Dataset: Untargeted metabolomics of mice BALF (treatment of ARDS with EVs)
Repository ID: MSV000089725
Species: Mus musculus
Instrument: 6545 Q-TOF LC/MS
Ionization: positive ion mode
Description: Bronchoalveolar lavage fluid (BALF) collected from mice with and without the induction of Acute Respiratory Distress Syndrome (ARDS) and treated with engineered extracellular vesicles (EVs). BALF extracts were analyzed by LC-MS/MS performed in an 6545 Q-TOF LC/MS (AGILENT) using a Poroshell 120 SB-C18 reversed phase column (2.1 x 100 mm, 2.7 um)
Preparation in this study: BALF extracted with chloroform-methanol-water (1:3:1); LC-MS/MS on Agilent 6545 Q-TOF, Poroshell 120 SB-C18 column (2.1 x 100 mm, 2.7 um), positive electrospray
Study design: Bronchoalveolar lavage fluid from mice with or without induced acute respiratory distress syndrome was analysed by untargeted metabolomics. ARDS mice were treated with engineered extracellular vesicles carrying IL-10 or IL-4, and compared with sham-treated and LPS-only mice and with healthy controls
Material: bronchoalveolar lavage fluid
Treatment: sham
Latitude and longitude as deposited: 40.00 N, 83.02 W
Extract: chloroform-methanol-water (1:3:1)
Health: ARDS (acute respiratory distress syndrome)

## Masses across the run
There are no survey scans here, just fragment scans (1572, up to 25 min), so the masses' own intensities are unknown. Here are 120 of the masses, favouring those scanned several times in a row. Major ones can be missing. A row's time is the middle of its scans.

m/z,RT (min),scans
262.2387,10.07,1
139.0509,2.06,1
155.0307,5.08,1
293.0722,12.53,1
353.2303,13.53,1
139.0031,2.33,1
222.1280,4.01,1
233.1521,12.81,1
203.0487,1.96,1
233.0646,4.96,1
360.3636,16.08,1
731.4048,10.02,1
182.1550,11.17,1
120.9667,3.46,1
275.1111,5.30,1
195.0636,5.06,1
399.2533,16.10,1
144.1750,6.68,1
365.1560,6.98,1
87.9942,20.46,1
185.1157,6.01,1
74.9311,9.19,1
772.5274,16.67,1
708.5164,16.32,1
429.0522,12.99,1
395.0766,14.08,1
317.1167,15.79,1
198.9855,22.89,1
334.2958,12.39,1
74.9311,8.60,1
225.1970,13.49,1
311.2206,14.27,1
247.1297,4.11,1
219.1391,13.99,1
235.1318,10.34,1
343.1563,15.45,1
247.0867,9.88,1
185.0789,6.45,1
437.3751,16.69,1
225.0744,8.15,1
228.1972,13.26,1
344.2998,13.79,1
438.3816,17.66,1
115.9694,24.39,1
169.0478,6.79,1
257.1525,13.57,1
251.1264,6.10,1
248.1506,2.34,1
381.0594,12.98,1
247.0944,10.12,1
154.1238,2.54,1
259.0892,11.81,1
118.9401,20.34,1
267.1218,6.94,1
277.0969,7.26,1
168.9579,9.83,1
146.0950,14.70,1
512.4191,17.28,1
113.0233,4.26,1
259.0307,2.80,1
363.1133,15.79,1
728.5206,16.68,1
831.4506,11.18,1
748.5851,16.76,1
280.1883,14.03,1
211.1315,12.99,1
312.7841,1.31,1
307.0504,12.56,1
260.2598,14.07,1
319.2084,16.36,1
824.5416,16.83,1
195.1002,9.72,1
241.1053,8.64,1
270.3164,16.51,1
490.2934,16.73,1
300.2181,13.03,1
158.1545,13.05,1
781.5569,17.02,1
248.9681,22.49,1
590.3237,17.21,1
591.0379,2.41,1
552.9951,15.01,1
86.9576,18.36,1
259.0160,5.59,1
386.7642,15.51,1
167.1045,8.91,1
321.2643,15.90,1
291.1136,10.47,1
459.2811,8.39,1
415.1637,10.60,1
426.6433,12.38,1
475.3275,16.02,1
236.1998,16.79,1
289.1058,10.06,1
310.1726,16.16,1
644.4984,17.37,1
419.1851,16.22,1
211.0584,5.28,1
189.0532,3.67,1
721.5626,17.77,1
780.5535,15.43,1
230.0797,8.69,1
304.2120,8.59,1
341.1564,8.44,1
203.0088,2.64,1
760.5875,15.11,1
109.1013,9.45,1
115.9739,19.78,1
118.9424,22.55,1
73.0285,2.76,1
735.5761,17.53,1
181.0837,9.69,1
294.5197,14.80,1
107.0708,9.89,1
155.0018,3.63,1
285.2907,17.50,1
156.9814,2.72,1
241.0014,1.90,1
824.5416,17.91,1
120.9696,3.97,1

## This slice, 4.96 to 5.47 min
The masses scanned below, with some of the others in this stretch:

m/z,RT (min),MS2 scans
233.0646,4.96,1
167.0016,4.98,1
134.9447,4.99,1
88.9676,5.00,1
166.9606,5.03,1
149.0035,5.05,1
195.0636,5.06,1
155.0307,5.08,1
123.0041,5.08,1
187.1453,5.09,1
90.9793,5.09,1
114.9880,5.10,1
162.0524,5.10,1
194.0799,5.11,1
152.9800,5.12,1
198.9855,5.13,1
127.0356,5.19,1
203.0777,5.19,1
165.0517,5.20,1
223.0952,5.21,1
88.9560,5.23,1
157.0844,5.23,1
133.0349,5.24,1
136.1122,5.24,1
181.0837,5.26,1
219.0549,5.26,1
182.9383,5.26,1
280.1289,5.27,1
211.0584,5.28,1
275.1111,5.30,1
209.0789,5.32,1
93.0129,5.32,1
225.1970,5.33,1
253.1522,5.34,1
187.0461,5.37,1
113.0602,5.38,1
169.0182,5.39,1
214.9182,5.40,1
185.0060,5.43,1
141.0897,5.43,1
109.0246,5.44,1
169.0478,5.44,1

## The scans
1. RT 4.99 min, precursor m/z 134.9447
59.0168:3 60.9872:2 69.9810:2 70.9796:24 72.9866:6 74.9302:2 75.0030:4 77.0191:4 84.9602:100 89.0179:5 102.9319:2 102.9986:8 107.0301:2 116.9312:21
Reads as inorganic or metal-containing ion. Estimated probability 0.80.

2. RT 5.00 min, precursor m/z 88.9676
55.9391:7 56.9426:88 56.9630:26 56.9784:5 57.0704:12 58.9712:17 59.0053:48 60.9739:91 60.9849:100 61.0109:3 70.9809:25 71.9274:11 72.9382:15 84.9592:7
Reads as inorganic or metal-containing ion. Estimated probability 0.80.

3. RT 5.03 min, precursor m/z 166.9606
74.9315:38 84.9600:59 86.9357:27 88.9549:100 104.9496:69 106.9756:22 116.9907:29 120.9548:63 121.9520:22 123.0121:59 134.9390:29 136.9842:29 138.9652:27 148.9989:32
Reads as inorganic or metal-containing ion. A better scan would help confirm this. Estimated probability 0.71.

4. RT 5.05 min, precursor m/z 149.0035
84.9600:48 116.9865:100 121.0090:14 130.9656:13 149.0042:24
Reads as inorganic or metal-containing ion. Estimated probability 0.80.

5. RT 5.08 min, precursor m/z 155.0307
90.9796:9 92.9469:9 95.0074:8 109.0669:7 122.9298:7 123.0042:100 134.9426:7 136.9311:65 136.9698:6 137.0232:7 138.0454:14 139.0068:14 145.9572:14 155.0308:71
Reads as inorganic or metal-containing ion. Estimated probability 0.80.

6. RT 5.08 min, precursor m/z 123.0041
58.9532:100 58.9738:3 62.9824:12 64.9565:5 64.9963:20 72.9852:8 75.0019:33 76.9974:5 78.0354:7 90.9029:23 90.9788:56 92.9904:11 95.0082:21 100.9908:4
Mass differences fit CO to 95.0082, C2H4O2 to 62.9824.

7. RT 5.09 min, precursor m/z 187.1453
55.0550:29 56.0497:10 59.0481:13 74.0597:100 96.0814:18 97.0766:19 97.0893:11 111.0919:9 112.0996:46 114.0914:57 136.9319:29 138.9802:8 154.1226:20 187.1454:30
Mass differences fit C3H9NO2 to 96.0814. Peaks explained: 114.0914 C6H12NO+, 74.0597 C3H8NO+, 55.0550 C4H7+. Likely formula C9H18N2O2 ([M+H]+, ion C9H19N2O2+). Estimated probability 0.86.
Candidates for C9H18N2O2 [M+H]+, with the chance of each:
  CC1(C)CC(=NO)CC(C)(C)N1O, p=25%
  5-ethyl-3-hydroxy-2,2,4,4-tetramethyl-1-oxidoimidazol-1-ium, CCC1=[N+]([O-])C(C)(C)N(O)C1(C)C, p=11%
  3-hydroxy-2,2,4,4,6-pentamethyl-1-oxido-5H-pyrimidin-1-ium, CC1=[N+]([O-])C(C)(C)N(O)C(C)(C)C1, p=7%
  CC1=[N+]([O-])C(C)C(C)N(O)C1(C)C, p=5%
  none of these, p=52%

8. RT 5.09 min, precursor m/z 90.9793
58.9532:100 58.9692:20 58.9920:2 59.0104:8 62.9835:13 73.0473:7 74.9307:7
Reads as inorganic or metal-containing ion. Estimated probability 0.80.

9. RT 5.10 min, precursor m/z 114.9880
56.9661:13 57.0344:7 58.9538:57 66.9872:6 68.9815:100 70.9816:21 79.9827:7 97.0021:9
Reads as inorganic or metal-containing ion. Estimated probability 0.80.

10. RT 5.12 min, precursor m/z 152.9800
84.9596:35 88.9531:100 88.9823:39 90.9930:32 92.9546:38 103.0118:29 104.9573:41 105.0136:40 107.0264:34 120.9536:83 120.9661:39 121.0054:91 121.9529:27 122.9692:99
Reads as inorganic or metal-containing ion. Estimated probability 0.80.

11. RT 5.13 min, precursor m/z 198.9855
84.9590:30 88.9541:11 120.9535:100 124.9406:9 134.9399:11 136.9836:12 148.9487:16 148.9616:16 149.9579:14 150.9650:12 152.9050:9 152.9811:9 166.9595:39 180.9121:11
Reads as inorganic or metal-containing ion. A better scan would help confirm this. Estimated probability 0.75.

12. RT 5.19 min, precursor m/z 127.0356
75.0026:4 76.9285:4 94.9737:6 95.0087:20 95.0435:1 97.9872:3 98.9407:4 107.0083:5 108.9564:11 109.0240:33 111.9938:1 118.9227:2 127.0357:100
Mass differences fit H2O to 109.0240, CH4O to 95.0087.

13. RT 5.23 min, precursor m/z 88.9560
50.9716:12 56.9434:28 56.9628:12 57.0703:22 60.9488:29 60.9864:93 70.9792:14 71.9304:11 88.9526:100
Reads as inorganic or metal-containing ion. Estimated probability 0.80.

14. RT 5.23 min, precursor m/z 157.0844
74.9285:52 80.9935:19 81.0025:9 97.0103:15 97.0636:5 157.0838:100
Best ion formula, uncertain: C6H14NaO3+.

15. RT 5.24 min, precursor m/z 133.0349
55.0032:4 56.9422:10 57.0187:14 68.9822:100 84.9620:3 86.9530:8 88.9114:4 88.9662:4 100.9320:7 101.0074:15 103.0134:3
Probably not a sample metabolite as such: magnesium adduct ion, MgC3H9O4+. Estimated probability 0.74.

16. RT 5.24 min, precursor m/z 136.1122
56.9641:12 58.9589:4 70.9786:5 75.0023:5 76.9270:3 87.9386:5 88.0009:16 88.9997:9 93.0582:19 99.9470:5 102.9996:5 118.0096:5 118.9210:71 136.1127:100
Best ion formula, uncertain: C9H14N+. A better scan would help confirm this.

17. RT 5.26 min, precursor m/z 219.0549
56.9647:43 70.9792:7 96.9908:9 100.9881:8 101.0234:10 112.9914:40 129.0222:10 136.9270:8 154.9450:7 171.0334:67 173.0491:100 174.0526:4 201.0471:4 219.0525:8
Probably not a sample metabolite as such: calcium adduct ion, CaC7H15O5+. Estimated probability 0.93.

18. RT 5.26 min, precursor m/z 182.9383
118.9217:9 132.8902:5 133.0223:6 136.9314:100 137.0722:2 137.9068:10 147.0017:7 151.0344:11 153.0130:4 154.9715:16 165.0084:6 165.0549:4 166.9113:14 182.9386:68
Mass differences fit CH2O2 to 136.9314. Best ion formula, uncertain: C5H2ClNaO2P+. A better scan would help confirm this. Estimated probability 0.67.

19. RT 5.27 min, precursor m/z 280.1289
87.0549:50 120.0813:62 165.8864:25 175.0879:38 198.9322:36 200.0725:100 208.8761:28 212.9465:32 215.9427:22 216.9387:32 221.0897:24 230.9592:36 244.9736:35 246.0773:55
Assigned product ions: 200.0725 C12H10NO2+, 175.0879 C10H11N2O+, 120.0813 C8H10N+, 87.0549 C3H7N2O+. [M+H]+ of C13H17N3O4; a weak lead is asparaginyl-phenylalanine, NC(=O)CC(N)C(=O)NC(Cc1ccccc1)C(=O)O or something close to it. Some main peaks are unassigned, so the spectrum may be mixed.

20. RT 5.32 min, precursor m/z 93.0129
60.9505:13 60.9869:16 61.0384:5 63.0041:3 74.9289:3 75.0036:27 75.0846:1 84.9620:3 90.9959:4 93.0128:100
Mass differences fit CH4O to 60.9869. Best ion formula, uncertain: CH5N2OS+. A better scan would help confirm this.

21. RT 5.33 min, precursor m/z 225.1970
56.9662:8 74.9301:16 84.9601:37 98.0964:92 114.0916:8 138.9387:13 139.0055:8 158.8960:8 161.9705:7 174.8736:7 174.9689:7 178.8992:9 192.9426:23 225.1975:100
Best ion formula, uncertain: C13H25N2O+. Estimated probability 0.59.

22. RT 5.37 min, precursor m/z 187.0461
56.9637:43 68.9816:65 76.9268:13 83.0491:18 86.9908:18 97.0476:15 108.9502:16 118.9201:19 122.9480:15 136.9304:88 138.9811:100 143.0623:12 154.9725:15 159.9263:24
No confident match or formula.

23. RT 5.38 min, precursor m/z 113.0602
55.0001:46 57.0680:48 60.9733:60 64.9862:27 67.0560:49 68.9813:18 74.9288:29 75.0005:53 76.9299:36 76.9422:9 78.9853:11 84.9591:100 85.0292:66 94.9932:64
Mass differences fit C2H4 to 85.0292. Likely formula C6H8O2 ([M+H]+, ion C6H9O2+). Some main peaks are unassigned, so the spectrum may be mixed.

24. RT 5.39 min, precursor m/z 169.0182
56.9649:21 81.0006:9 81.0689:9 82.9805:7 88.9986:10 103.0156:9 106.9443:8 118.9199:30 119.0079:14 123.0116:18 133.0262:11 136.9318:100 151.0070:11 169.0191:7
Probably not a sample metabolite as such: calcium adduct ion, CaC3H12NO2Cl+. Estimated probability 0.57.

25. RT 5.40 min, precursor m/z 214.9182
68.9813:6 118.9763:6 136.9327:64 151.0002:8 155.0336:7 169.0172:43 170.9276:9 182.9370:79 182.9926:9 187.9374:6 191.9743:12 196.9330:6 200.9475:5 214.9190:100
Reads as inorganic or metal-containing ion. A better scan would help confirm this. Estimated probability 0.75.

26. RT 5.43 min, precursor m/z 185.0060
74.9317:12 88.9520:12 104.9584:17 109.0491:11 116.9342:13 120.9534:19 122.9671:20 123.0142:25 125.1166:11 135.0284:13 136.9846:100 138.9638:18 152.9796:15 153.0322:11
Reads as inorganic or metal-containing ion. A better scan would help confirm this. Estimated probability 0.78.

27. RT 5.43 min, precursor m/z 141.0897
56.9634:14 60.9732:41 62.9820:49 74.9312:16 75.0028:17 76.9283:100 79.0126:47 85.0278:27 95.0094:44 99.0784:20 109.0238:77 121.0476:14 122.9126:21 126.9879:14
Mass differences fit C2H2O to 99.0784, C4H8 to 85.0278.

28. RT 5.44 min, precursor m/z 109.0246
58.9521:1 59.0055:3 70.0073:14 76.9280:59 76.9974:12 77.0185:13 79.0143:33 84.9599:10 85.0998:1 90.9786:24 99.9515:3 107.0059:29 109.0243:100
Mass differences fit CH2O to 79.0143, CH4O to 76.9974.

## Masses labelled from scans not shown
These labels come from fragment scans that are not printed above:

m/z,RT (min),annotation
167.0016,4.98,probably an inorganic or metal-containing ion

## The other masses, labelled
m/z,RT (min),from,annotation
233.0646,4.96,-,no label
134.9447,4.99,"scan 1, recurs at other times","probably an inorganic or metal-containing ion (perhaps background, or a peak's tail)"
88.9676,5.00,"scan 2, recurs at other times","probably an inorganic or metal-containing ion (perhaps background, or a peak's tail)"
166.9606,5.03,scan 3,probably an inorganic or metal-containing ion
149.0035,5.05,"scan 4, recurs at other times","probably an inorganic or metal-containing ion (perhaps background, or a peak's tail)"
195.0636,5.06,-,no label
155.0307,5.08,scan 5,probably an inorganic or metal-containing ion
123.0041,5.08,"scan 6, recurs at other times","no label (perhaps background, or a peak's tail)"
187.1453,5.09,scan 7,probably C9H18N2O2 [M+H]+
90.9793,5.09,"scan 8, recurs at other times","probably an inorganic or metal-containing ion (perhaps background, or a peak's tail)"
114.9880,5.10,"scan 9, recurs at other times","probably an inorganic or metal-containing ion (perhaps background, or a peak's tail)"
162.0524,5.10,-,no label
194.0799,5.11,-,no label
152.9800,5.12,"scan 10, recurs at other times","probably an inorganic or metal-containing ion (perhaps background, or a peak's tail)"
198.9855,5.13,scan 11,probably an inorganic or metal-containing ion
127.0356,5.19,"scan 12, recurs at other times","no label (perhaps background, or a peak's tail)"
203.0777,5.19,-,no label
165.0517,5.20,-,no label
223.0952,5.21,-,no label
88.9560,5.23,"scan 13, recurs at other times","probably an inorganic or metal-containing ion (perhaps background, or a peak's tail)"
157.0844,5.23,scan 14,tentatively C6H14NaO3+
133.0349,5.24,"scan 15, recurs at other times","probably a magnesium adduct ion (perhaps background, or a peak's tail)"
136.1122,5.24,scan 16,tentatively C9H14N+
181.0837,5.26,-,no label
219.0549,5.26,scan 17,probably a calcium adduct ion
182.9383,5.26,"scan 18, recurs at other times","tentatively C5H2ClNaO2P+ (perhaps background, or a peak's tail)"
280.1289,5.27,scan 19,"tentatively asparaginyl-phenylalanine or an isomer, C13H17N3O4 [M+H]+ (the spectrum may be mixed)"
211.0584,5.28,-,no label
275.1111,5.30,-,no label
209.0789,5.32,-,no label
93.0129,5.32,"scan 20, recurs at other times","tentatively CH5N2OS+ (perhaps background, or a peak's tail)"
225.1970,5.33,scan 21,tentatively C13H25N2O+
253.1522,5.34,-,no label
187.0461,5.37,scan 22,no label
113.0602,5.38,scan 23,probably C6H8O2 [M+H]+ (the spectrum may be mixed)
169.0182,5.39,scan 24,probably a calcium adduct ion
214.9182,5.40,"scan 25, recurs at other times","probably an inorganic or metal-containing ion (perhaps background, or a peak's tail)"
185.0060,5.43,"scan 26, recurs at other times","probably an inorganic or metal-containing ion (perhaps background, or a peak's tail)"
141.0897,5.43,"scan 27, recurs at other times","no label (perhaps background, or a peak's tail)"
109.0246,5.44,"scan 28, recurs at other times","no label (perhaps background, or a peak's tail)"
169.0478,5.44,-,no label